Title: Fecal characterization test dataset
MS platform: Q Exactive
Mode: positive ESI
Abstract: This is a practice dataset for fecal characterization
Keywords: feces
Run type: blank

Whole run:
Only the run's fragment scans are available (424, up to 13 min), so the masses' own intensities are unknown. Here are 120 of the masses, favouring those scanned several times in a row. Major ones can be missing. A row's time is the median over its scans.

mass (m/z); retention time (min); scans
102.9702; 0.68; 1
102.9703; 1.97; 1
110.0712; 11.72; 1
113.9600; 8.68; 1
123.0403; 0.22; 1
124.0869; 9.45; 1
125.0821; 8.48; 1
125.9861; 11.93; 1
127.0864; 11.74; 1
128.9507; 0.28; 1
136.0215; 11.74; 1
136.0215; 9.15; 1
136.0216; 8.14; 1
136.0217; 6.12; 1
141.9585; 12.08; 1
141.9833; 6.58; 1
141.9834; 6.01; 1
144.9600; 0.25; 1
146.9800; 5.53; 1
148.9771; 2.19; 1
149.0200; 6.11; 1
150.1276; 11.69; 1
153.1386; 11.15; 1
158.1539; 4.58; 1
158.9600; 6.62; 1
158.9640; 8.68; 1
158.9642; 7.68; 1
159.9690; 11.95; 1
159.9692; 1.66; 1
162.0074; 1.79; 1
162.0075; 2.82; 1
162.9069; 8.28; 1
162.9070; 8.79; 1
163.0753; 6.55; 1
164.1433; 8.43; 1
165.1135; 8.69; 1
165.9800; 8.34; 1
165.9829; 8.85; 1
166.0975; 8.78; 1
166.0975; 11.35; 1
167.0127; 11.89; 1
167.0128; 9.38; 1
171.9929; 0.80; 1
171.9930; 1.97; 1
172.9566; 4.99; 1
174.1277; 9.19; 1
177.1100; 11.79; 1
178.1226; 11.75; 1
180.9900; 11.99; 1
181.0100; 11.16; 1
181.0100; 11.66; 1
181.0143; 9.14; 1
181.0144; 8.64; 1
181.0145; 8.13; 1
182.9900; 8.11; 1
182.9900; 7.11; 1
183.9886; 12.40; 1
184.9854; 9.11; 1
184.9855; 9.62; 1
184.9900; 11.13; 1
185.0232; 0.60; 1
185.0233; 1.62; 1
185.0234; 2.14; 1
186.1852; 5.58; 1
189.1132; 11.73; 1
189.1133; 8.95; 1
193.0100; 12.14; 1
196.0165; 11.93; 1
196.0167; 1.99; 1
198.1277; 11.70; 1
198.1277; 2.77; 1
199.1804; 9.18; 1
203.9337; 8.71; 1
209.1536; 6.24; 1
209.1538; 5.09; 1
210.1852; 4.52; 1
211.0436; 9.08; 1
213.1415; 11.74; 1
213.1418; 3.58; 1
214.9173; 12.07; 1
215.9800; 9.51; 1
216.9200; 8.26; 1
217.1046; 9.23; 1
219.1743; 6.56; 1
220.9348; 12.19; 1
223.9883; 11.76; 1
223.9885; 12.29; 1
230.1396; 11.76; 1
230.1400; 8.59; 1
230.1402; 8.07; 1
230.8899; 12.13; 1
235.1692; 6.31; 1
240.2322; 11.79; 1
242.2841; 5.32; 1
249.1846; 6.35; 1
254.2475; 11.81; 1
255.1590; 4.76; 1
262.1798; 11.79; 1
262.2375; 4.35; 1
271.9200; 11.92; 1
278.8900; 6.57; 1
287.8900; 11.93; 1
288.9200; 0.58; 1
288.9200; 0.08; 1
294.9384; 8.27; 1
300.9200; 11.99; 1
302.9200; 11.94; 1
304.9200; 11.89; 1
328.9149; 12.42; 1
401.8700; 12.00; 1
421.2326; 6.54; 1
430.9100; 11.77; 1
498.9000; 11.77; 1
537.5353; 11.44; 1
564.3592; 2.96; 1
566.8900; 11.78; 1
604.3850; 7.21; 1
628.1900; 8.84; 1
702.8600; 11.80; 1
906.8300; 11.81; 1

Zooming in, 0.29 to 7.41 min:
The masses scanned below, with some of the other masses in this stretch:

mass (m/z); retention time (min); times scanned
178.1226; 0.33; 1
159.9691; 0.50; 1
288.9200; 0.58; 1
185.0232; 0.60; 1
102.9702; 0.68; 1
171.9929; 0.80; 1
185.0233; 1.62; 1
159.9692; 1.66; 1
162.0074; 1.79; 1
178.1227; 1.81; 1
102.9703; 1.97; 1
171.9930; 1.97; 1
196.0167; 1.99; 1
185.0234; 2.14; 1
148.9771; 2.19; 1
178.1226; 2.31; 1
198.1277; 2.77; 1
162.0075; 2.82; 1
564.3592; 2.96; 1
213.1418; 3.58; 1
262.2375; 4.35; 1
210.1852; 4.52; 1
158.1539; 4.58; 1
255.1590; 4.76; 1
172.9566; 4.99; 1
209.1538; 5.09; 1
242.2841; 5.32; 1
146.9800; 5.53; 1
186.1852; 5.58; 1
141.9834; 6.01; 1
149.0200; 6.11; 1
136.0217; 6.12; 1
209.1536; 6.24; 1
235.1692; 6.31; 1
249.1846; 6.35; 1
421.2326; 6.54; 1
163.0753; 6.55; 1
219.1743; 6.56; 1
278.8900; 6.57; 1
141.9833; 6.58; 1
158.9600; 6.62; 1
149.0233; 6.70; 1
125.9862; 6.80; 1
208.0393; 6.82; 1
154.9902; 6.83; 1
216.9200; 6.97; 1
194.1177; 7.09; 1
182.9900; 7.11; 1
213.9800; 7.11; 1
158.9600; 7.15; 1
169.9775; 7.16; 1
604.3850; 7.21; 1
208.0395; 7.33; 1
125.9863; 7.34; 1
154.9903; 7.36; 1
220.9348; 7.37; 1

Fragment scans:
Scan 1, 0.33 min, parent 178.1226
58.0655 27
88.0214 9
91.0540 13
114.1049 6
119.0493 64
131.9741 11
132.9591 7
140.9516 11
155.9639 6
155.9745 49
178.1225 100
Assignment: Composition C11H16NO+; not identified further. Confidence 1.00.
Ranked candidates for C11H16NO [M]+:
- trimethyl(phenacyl)azanium, C[N+](C)(C)CC(=O)c1ccccc1 (0.23)
- (3-formylphenyl)methyl-trimethylazanium, C[N+](C)(C)Cc1cccc(C=O)c1 (0.18)
- (2-formylphenyl)methyl-trimethylazanium, C[N+](C)(C)Cc1ccccc1C=O (0.17)
- (4-formylphenyl)methyl-trimethylazanium, C[N+](C)(C)Cc1ccc(C=O)cc1 (0.04)
- none of these (0.38)
Peaks:
- 58.0655 = C3H8N+
- 91.0540 = C7H7+ loss of C4H9NO
- 119.0493 = C8H7O+ loss of C3H9N
- 178.1225 = C11H16NO+ precursor

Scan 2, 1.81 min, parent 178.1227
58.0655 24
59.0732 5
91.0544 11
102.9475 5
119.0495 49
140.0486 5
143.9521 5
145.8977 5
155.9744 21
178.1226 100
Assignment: Composition C11H16NO+; not identified further. Confidence 1.00.
Ranked candidates for C11H16NO [M]+:
- (3-formylphenyl)methyl-trimethylazanium, C[N+](C)(C)Cc1cccc(C=O)c1 (0.30)
- (2-formylphenyl)methyl-trimethylazanium, C[N+](C)(C)Cc1ccccc1C=O (0.27)
- trimethyl(phenacyl)azanium, C[N+](C)(C)CC(=O)c1ccccc1 (0.16)
- (4-formylphenyl)methyl-trimethylazanium, C[N+](C)(C)Cc1ccc(C=O)cc1 (0.04)
- none of these (0.23)
Peaks:
- 58.0655 = C3H8N+
- 91.0544 = C7H7+ loss of C4H9NO
- 119.0495 = C8H7O+ loss of C3H9N
- 178.1226 = C11H16NO+ precursor

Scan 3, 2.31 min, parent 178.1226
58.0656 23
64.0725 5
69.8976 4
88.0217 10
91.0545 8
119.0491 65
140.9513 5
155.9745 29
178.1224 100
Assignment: Composition C11H16NO+; not identified further. Confidence 1.00.
Ranked candidates for C11H16NO [M]+:
- trimethyl(phenacyl)azanium, C[N+](C)(C)CC(=O)c1ccccc1 (0.23)
- (3-formylphenyl)methyl-trimethylazanium, C[N+](C)(C)Cc1cccc(C=O)c1 (0.18)
- (2-formylphenyl)methyl-trimethylazanium, C[N+](C)(C)Cc1ccccc1C=O (0.17)
- (4-formylphenyl)methyl-trimethylazanium, C[N+](C)(C)Cc1ccc(C=O)cc1 (0.04)
- none of these (0.38)
Peaks:
- 58.0656 = C3H8N+
- 91.0545 = C7H7+ loss of C4H9NO
- 119.0491 = C8H7O+ loss of C3H9N
- 178.1224 = C11H16NO+ precursor

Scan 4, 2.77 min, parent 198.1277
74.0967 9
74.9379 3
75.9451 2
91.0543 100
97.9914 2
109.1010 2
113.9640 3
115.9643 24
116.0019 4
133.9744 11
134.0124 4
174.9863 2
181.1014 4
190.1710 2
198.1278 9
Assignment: Composition C14H16N+; not identified further. Confidence 0.97. Class: Benzene and substituted derivatives.
Peaks:
- 91.0543 = C7H7+
- 181.1014 = C14H13+ loss of NH3
- 198.1278 = C14H16N+ precursor

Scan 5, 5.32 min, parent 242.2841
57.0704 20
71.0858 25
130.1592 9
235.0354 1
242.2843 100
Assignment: Composition C16H36N+; not identified further. Confidence 1.00. Class: Organonitrogen compounds.
Peaks:
- 57.0704 = C4H9+
- 71.0858 = C5H11+
- 130.1592 = C8H20N+
- 242.2843 = C16H36N+ precursor

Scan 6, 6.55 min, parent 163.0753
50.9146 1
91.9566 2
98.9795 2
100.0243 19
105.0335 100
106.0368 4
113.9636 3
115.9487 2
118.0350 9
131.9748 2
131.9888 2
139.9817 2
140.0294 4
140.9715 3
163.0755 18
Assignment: Composition C10H11O2+; not identified further. Confidence 1.00.
Ranked candidates for C10H10O2 [M+H]+:
- Benzoylacetone, CC(=O)CC(=O)c1ccccc1 (0.41)
- Allyl benzoate, C=CCOC(=O)c1ccccc1 (0.10)
- none of these (0.49)
Peaks:
- 105.0335 = C7H5O+ loss of C3H6O
- 163.0755 = C10H11O2+ precursor

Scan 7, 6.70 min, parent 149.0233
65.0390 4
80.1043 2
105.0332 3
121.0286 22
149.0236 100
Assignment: Composition C8H5O3+; not identified further. Confidence 0.98.
Peaks:
- 65.0390 = C5H5+ loss of C3O3
- 105.0332 = C7H5O+ loss of CO2
- 121.0286 = C7H5O2+ loss of CO
- 149.0236 = C8H5O3+ precursor

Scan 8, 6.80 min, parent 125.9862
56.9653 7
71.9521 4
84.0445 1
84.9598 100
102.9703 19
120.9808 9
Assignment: Likely calcium adduct ion: CaC3H4NO2+. Confidence 0.65.

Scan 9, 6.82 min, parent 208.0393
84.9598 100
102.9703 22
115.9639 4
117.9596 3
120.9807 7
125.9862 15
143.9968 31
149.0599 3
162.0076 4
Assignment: Likely calcium adduct ion: CaC7H10N3O2+. Confidence 0.80.

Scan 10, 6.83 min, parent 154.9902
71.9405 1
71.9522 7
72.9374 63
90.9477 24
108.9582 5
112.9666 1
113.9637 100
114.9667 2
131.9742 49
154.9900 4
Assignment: Likely inorganic or metal-containing ion. Confidence 0.80.

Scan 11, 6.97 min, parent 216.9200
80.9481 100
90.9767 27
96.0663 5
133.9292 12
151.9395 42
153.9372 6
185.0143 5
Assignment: Likely inorganic or metal-containing ion. Confidence 0.80.

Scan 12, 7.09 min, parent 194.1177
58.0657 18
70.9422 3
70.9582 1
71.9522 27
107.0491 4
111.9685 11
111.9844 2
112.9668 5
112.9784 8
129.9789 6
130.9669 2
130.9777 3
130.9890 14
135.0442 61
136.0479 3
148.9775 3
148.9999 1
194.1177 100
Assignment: Likely formula C11H16NO2 ([M]+, ion C11H16NO2+). Confidence 0.81.
Ranked candidates for C11H16NO2 [M]+:
- (4-carboxyphenyl)methyl-trimethylazanium, C[N+](C)(C)Cc1ccc(C(=O)O)cc1 (0.48)
- (3-carboxyphenyl)methyl-trimethylazanium, C[N+](C)(C)Cc1cccc(C(=O)O)c1 (0.03)
- none of these (0.49)
Peaks:
- 58.0657 = C3H8N+
- 107.0491 = C7H7O+ loss of C4H9NO
- 135.0442 = C8H7O2+ loss of C3H9N
- 194.1177 = C11H16NO2+ precursor

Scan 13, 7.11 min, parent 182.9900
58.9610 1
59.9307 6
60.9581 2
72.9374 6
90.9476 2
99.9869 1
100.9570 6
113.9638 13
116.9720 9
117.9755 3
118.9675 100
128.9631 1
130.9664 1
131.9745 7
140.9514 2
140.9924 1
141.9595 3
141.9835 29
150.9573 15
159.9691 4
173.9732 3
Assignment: Likely inorganic or metal-containing ion. Confidence 0.80.

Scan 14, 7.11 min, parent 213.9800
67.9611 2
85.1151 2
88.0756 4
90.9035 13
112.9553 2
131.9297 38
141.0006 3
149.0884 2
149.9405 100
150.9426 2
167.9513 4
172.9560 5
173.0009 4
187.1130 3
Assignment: Likely inorganic or metal-containing ion. Confidence 0.80.

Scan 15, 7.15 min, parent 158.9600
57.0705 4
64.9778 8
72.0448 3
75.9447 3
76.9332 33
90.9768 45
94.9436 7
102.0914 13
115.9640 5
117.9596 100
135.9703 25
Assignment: Likely inorganic or metal-containing ion. Confidence 0.80.

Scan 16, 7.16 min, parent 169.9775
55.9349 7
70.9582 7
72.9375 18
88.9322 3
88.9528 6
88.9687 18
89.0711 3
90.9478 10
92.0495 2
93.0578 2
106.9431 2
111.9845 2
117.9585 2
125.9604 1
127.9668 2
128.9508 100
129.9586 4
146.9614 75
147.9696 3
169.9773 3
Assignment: Likely inorganic or metal-containing ion. Confidence 0.80.

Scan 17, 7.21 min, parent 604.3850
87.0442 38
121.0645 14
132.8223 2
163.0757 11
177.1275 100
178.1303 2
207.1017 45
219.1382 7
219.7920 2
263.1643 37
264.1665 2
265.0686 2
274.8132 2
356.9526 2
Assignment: Likely Cc1cc(CCC(=O)OCCOCCOCCOC(=O)CCc2cc(C)c(O)c(C(C)(C)C)c2)cc(C(C)(C)C)c1O (C34H50O8, [M+NH4]+). Confidence 0.85.
Ranked candidates for C34H50O8 [M+NH4]+:
- Cc1cc(CCC(=O)OCCOCCOCCOC(=O)CCc2cc(C)c(O)c(C(C)(C)C)c2)cc(C(C)(C)C)c1O (0.85)
- none of these (0.15)
Peaks:
- 87.0442 = C4H7O2+
- 121.0645 = C8H9O+
- 163.0757 = C10H11O2+
- 177.1275 = C12H17O+ from *Cc1cc(C)c(O)c(C(C)(C)C)c1
- 207.1017 = C12H15O3+
- 219.1382 = C14H19O2+ from *C(=O)CCc1cc(C)c(O)c(C(C)(C)C)c1
- 263.1643 = C16H23O3+ from *CCOC(=O)CCc1cc(C)c(O)c(C(C)(C)C)c1

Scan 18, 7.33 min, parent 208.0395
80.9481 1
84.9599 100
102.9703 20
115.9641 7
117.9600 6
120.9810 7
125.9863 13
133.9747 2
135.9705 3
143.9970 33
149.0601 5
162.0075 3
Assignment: Likely calcium adduct ion: CaC7H10N3O2+. Confidence 0.80.

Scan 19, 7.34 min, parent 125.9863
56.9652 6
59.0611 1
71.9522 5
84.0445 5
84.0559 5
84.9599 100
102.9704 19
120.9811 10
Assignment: Likely calcium adduct ion: CaC3H4NO2+. Confidence 0.65.

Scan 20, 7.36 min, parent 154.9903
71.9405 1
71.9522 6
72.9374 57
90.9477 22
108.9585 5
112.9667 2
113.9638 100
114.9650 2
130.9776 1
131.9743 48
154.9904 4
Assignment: Likely inorganic or metal-containing ion. Confidence 0.80.

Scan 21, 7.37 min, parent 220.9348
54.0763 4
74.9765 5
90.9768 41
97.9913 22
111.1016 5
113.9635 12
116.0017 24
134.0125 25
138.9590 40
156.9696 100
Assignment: Likely inorganic or metal-containing ion. Confidence 0.80.

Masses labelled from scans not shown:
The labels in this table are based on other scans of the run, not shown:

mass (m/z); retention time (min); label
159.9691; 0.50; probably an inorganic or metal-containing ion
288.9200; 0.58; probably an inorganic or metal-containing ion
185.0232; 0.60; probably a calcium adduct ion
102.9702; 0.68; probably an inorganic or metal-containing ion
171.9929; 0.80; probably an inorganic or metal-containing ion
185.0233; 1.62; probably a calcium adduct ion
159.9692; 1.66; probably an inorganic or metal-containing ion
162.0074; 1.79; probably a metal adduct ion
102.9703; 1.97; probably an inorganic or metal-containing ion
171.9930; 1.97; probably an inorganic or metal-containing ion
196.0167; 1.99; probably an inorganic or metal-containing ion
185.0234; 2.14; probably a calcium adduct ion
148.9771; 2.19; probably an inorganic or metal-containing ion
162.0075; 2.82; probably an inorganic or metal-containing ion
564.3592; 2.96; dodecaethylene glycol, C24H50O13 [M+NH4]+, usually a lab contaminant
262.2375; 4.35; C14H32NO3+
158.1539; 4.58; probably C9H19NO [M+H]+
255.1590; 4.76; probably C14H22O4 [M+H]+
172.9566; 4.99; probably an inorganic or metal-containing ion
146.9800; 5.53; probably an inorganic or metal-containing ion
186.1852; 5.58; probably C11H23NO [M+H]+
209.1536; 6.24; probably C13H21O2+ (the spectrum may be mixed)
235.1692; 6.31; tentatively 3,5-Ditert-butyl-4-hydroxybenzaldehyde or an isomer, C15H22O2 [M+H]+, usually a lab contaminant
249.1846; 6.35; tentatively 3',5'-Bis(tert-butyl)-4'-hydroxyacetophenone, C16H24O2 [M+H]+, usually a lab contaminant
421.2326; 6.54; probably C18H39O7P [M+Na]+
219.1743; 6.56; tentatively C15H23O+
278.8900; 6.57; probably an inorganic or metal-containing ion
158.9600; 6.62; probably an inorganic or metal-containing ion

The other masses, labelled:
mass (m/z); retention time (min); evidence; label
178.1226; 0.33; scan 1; C11H16NO+
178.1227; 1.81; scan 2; C11H16NO+
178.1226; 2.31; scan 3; C11H16NO+
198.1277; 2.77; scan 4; C14H16N+
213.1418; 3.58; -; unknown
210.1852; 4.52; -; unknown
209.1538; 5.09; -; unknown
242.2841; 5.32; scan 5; C16H36N+
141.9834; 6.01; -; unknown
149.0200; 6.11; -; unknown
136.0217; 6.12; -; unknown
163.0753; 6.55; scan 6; C10H11O2+
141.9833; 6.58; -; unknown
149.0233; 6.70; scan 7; C8H5O3+
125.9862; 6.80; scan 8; probably a calcium adduct ion
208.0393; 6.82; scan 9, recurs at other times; probably a calcium adduct ion (perhaps background, or a peak's tail)
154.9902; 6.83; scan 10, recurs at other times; probably an inorganic or metal-containing ion (perhaps background, or a peak's tail)
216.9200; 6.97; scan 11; probably an inorganic or metal-containing ion
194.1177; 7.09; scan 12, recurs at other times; probably C11H16NO2 [M]+ (perhaps background, or a peak's tail)
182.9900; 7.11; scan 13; probably an inorganic or metal-containing ion
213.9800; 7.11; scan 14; probably an inorganic or metal-containing ion
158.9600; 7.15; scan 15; probably an inorganic or metal-containing ion
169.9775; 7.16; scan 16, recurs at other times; probably an inorganic or metal-containing ion (perhaps background, or a peak's tail)
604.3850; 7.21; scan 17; likely Cc1cc(CCC(=O)OCCOCCOCCOC(=O)CCc2cc(C)c(O)c(C(C)(C)C)c2)cc(C(C)(C)C)c1O, C34H50O8 [M+NH4]+, usually a lab contaminant
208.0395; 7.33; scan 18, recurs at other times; probably a calcium adduct ion (perhaps background, or a peak's tail)
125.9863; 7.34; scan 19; probably a calcium adduct ion
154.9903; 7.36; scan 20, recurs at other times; probably an inorganic or metal-containing ion (perhaps background, or a peak's tail)
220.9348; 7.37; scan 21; probably an inorganic or metal-containing ion